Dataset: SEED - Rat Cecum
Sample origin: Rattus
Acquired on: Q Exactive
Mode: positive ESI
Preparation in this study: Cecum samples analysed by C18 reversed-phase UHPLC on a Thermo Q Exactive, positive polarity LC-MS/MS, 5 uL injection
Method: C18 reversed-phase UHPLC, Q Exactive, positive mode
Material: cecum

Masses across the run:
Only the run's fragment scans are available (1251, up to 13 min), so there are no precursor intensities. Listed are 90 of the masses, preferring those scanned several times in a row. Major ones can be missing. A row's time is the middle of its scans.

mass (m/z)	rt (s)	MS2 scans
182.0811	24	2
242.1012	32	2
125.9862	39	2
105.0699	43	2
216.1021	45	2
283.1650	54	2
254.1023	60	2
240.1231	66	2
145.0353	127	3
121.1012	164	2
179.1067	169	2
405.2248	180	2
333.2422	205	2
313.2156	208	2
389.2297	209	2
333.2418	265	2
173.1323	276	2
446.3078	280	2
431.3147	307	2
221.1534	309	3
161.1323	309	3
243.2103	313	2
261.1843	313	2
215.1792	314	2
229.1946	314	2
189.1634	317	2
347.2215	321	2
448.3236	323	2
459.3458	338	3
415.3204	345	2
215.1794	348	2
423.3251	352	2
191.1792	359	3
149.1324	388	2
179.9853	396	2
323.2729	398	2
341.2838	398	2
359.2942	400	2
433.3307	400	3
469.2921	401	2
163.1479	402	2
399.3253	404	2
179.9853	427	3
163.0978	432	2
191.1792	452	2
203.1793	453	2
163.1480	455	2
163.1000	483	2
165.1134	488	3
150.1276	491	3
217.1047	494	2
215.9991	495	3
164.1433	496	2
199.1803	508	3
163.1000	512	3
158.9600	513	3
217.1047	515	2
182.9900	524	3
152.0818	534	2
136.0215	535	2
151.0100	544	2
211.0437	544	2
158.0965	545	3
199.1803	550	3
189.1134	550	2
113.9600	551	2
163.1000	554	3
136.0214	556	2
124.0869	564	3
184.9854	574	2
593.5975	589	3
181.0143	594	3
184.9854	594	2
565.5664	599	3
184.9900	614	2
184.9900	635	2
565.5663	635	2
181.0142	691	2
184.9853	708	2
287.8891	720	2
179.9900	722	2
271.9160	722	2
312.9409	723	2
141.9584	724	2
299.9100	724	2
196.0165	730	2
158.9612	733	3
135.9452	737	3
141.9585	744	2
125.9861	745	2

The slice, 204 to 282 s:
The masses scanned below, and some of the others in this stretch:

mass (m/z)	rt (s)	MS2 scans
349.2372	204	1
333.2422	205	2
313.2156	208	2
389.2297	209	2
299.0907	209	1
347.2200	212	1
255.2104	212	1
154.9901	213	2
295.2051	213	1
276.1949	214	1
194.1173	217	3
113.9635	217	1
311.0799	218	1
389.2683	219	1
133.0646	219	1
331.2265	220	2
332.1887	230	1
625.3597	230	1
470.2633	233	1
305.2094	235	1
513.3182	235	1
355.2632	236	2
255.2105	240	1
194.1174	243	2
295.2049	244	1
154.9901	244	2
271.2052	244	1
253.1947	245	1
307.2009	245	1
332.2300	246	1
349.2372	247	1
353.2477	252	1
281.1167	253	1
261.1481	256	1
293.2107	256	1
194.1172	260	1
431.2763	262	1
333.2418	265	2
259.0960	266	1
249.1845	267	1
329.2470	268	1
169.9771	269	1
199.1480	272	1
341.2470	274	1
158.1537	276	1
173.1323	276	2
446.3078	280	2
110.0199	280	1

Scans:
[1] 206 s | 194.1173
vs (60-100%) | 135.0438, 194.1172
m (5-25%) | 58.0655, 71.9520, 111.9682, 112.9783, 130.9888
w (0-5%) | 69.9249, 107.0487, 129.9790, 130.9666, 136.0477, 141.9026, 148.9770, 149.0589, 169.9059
Ion C11H16NO2+, likely [M]+ of C11H16NO2; structure open. (p = 0.81).
Possible structures for C11H16NO2 [M]+ (probability): (4-carboxyphenyl)methyl-trimethylazanium, C[N+](C)(C)Cc1ccc(C(=O)O)cc1 48% | (3-carboxyphenyl)methyl-trimethylazanium, C[N+](C)(C)Cc1cccc(C(=O)O)c1 3% | none of these 49%
Fragment ions: 194.1172: C11H16NO2+ (precursor) | 135.0438: C8H7O2+ loss of C3H9N | 107.0487: C7H7O+ loss of C4H9NO | 58.0655: C3H8N+

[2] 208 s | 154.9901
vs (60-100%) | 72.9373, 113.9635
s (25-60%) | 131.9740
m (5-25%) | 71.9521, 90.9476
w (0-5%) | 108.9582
Likely inorganic or metal-containing ion. (p = 0.80)

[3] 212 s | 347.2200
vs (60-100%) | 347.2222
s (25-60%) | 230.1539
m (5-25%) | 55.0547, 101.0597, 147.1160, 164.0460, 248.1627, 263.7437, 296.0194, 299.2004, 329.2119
Tentative composition C21H31O4+.

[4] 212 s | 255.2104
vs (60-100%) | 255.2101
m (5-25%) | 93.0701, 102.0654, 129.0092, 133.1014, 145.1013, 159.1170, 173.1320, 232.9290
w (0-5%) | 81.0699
Composition C19H27+; not identified further. A better scan would help confirm this. (p = 0.98).
Fragment ions: 255.2101: C19H27+ (precursor) | 173.1320: C13H17+ loss of C6H10 | 159.1170: C12H15+ loss of C7H12 | 145.1013: C11H13+ | 133.1014: C10H13+ | 93.0701: C7H9+ | 81.0699: C6H9+

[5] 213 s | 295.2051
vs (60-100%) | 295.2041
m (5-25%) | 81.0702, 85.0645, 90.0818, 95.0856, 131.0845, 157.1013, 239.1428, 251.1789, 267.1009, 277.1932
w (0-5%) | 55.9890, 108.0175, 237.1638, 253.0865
Tentative composition C21H27O+. (p = 0.59).
Possible structures (probability): CC#CC1CC2=CC(=O)CCC2C2=CCC3(C)CCCC3C21 as [M+H]+ 10% | Guggulsterone e, CC=C1C(=O)CC2C3CCC4=CC(=O)CCC4(C)C3CCC12C as [M+H-H2O]+ 7% | CC1CC=C2C3=C(CCC21)C1(C)CCC(=O)C=C1C1(CC1)C3 as [M+H]+ 7% | CC(=O)C1CCC2c3cc4c(c(C)c3CCC12C)C=CCC4 as [M+H]+ 5% | CC(=O)C1CCC2C3CCc4cc(C)ccc4C3=CCC12C as [M+H]+ 3% | none of these 68%
Fragment ions: 295.2041: C21H27O+ (precursor) | 251.1789: C19H23+ loss of C2H4O | 239.1428: C17H19O+ loss of C4H8 | 237.1638: C18H21+ loss of C3H6O | 157.1013: C12H13+ | 131.0845: C10H11+ | 95.0856: C7H11+ | 85.0645: C5H9O+ | 81.0702: C6H9+

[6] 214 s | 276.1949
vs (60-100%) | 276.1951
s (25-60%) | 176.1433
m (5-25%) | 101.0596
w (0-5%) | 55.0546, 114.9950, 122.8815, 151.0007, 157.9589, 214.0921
Tentative composition C17H26NO2+. (p = 0.79).
Fragment ions: 276.1951: C17H26NO2+ (precursor) | 176.1433: C12H18N+ | 101.0596: C5H9O2+ | 55.0546: C4H7+

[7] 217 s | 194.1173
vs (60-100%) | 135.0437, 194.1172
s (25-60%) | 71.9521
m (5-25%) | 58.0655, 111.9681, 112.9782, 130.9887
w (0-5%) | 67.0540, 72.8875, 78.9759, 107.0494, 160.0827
Ion C11H16NO2+, likely [M]+ of C11H16NO2; structure open. (p = 0.81).
Possible structures for C11H16NO2 [M]+ (probability): (4-carboxyphenyl)methyl-trimethylazanium, C[N+](C)(C)Cc1ccc(C(=O)O)cc1 48% | (3-carboxyphenyl)methyl-trimethylazanium, C[N+](C)(C)Cc1cccc(C(=O)O)c1 3% | none of these 49%
Fragment ions: 194.1172: C11H16NO2+ (precursor) | 135.0437: C8H7O2+ loss of C3H9N | 58.0655: C3H8N+

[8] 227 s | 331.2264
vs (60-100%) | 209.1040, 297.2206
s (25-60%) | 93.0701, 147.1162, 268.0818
Ion C21H31O3+, likely [M+H]+ of C21H30O3; structure open.

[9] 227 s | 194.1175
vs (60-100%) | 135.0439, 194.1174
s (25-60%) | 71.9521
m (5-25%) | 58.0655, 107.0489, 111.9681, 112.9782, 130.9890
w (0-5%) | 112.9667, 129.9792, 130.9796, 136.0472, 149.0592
Ion C11H16NO2+, likely [M]+ of C11H16NO2; structure open. (p = 0.81).
Possible structures for C11H16NO2 [M]+ (probability): (4-carboxyphenyl)methyl-trimethylazanium, C[N+](C)(C)Cc1ccc(C(=O)O)cc1 48% | (3-carboxyphenyl)methyl-trimethylazanium, C[N+](C)(C)Cc1cccc(C(=O)O)c1 3% | none of these 49%
Fragment ions: 194.1174: C11H16NO2+ (precursor) | 135.0439: C8H7O2+ loss of C3H9N | 107.0489: C7H7O+ loss of C4H9NO | 58.0655: C3H8N+

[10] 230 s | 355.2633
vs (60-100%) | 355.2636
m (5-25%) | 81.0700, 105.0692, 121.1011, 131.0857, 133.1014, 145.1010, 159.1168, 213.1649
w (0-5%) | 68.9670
Tentatively CC(CCC(=O)O)C1CCC2C3CC(=O)C4CC(O)CCC4(C)C3CCC12C or a related isomer (C24H38O4, [M+H-2H2O]+). (p = 0.62).
Possible structures for C24H38O4 [M+H-2H2O]+ (probability): CC(CCC(=O)O)C1CCC2C3CC(=O)C4CC(O)CCC4(C)C3CCC12C 20% | 7alpha-hydroxy-3-oxo-5beta-cholan-24-oate, CC(CCC(=O)O)C1CCC2C3C(O)CC4CC(=O)CCC4(C)C3CCC12C 5% | COC(=O)CC(C)C1CCC2C3C(O)CC4CC(=O)CCC4(C)C3CCC12C 4% | 12alpha-hydroxy-3-oxo-5beta-cholan-24-oate, CC(CCC(=O)O)C1CCC2C3CCC4CC(=O)CCC4(C)C3CC(O)C12C 3% | none of these 68%
Fragment ions: 355.2636: C24H35O2+ (precursor) | 159.1168: C12H15+ | 145.1010: C11H13+ | 133.1014: C10H13+ | 131.0857: C10H11+ | 121.1011: C9H13+ | 105.0692: C8H9+ | 81.0700: C6H9+

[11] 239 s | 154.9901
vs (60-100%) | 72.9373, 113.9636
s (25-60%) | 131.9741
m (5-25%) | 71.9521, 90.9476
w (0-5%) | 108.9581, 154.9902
Likely inorganic or metal-containing ion. (p = 0.80)

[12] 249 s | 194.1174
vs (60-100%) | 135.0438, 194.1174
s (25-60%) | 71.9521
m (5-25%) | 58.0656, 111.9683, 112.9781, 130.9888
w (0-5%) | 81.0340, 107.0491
Ion C11H16NO2+, likely [M]+ of C11H16NO2; structure open. (p = 0.81).
Possible structures for C11H16NO2 [M]+ (probability): (4-carboxyphenyl)methyl-trimethylazanium, C[N+](C)(C)Cc1ccc(C(=O)O)cc1 48% | (3-carboxyphenyl)methyl-trimethylazanium, C[N+](C)(C)Cc1cccc(C(=O)O)c1 3% | none of these 49%
Fragment ions: 194.1174: C11H16NO2+ (precursor) | 135.0438: C8H7O2+ loss of C3H9N | 58.0656: C3H8N+

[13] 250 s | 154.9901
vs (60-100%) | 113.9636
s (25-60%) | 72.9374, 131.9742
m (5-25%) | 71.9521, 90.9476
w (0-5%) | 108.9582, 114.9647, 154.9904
Likely inorganic or metal-containing ion. (p = 0.80)

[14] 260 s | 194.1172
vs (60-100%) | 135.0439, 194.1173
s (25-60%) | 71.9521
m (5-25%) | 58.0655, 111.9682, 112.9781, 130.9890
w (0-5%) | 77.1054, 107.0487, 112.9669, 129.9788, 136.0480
Ion C11H16NO2+, likely [M]+ of C11H16NO2; structure open. (p = 0.81).
Possible structures for C11H16NO2 [M]+ (probability): (4-carboxyphenyl)methyl-trimethylazanium, C[N+](C)(C)Cc1ccc(C(=O)O)cc1 48% | (3-carboxyphenyl)methyl-trimethylazanium, C[N+](C)(C)Cc1cccc(C(=O)O)c1 3% | none of these 49%
Fragment ions: 194.1173: C11H16NO2+ (precursor) | 135.0439: C8H7O2+ loss of C3H9N | 107.0487: C7H7O+ loss of C4H9NO | 58.0655: C3H8N+

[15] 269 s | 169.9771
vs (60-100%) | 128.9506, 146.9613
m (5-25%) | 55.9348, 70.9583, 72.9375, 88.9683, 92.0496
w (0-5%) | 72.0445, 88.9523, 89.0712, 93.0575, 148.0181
Likely inorganic or metal-containing ion. (p = 0.80)

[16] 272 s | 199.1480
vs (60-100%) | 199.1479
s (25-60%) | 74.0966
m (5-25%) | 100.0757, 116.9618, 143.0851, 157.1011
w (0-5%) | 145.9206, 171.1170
Tentative composition C15H19+.

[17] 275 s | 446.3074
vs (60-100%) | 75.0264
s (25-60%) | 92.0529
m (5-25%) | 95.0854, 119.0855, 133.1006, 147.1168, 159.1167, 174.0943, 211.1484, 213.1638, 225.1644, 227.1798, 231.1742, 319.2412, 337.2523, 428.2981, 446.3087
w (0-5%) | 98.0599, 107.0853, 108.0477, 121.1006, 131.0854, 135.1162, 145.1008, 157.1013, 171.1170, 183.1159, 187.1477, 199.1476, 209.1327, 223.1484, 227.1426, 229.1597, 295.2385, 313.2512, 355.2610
Tentatively CSCCNC(=O)CCC(C)C1CCC2C3C(O)CC4CC(O)CCC4(C)C3CC(O)C12C (C27H47NO4S, [M+H-2H2O]+). (p = 0.65).
Possible structures for C27H47NO4S [M+H-2H2O]+ (probability): CSCCNC(=O)CCC(C)C1CCC2C3C(O)CC4CC(O)CCC4(C)C3CC(O)C12C 65% | none of these 35%
Fragment ions: 446.3087: C27H44NO2S+ (precursor) | 428.2981: C27H42NOS+ loss of H2O | 337.2523: C24H33O+ | 319.2412: C24H31+ | 231.1742: C16H23O+ | 227.1798: C17H23+ | 225.1644: C17H21+ | 213.1638: C16H21+ | 211.1484: C16H19+ | 209.1327: C16H17+ | 174.0943: C8H16NOS+ | 159.1167: C12H15+ | 147.1168: C11H15+ | 133.1006: C10H13+ | 119.0855: C9H11+ | 95.0854: C7H11+ | 92.0529: C3H10NS+ | 75.0264: C3H7S+

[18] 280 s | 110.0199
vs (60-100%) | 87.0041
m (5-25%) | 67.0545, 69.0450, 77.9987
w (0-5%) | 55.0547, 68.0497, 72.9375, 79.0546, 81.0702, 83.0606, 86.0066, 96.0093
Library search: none. No formula scored well.

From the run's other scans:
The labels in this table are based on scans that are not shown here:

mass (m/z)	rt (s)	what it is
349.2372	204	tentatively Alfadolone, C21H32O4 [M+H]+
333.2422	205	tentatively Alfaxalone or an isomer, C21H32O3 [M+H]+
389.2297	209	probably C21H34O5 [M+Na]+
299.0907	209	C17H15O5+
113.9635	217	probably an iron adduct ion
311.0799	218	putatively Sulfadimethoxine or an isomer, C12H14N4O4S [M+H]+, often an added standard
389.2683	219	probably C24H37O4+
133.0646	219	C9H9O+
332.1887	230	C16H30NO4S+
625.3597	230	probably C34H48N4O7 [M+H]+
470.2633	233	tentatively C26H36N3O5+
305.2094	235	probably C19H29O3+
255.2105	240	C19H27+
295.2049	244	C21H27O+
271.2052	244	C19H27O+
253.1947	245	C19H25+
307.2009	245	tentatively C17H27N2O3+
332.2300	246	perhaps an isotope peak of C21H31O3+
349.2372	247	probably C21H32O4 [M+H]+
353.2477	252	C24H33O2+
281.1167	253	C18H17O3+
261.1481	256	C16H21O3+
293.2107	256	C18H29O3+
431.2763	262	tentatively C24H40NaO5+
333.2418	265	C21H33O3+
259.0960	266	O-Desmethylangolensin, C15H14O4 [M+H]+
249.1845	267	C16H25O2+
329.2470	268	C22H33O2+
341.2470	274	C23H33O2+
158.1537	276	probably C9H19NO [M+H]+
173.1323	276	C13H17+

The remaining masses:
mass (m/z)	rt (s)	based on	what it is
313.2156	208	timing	probably [M+H-2H2O]+ of the molecule that gives 349.2372 (tentatively Alfadolone)
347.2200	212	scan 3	tentatively C21H31O4+
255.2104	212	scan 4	probably C19H27+
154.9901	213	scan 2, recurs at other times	probably an inorganic or metal-containing ion (perhaps background, or a peak's tail)
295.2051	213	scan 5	tentatively C21H27O+
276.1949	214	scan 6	tentatively C17H26NO2+
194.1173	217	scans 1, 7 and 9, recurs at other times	probably C11H16NO2 [M]+ (perhaps background, or a peak's tail)
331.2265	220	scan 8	probably C21H30O3 [M+H]+
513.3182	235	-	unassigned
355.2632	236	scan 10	tentatively CC(CCC(=O)O)C1CCC2C3CC(=O)C4CC(O)CCC4(C)C3CCC12C or an isomer, C24H38O4 [M+H-2H2O]+
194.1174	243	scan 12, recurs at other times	probably C11H16NO2 [M]+ (perhaps background, or a peak's tail)
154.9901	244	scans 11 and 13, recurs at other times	probably an inorganic or metal-containing ion (perhaps background, or a peak's tail)
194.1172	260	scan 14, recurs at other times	probably C11H16NO2 [M]+ (perhaps background, or a peak's tail)
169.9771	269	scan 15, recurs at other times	probably an inorganic or metal-containing ion (perhaps background, or a peak's tail)
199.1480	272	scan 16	tentatively C15H19+
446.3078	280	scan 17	tentatively CSCCNC(=O)CCC(C)C1CCC2C3C(O)CC4CC(O)CCC4(C)C3CC(O)C12C, C27H47NO4S [M+H-2H2O]+
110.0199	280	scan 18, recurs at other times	unassigned (perhaps background, or a peak's tail)

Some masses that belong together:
- At 204 s, 2 masses probably come from one molecule, tentatively Alfadolone (C21H32O4): 349.2372 [M+H]+ and 313.2156 [M+H-2H2O]+.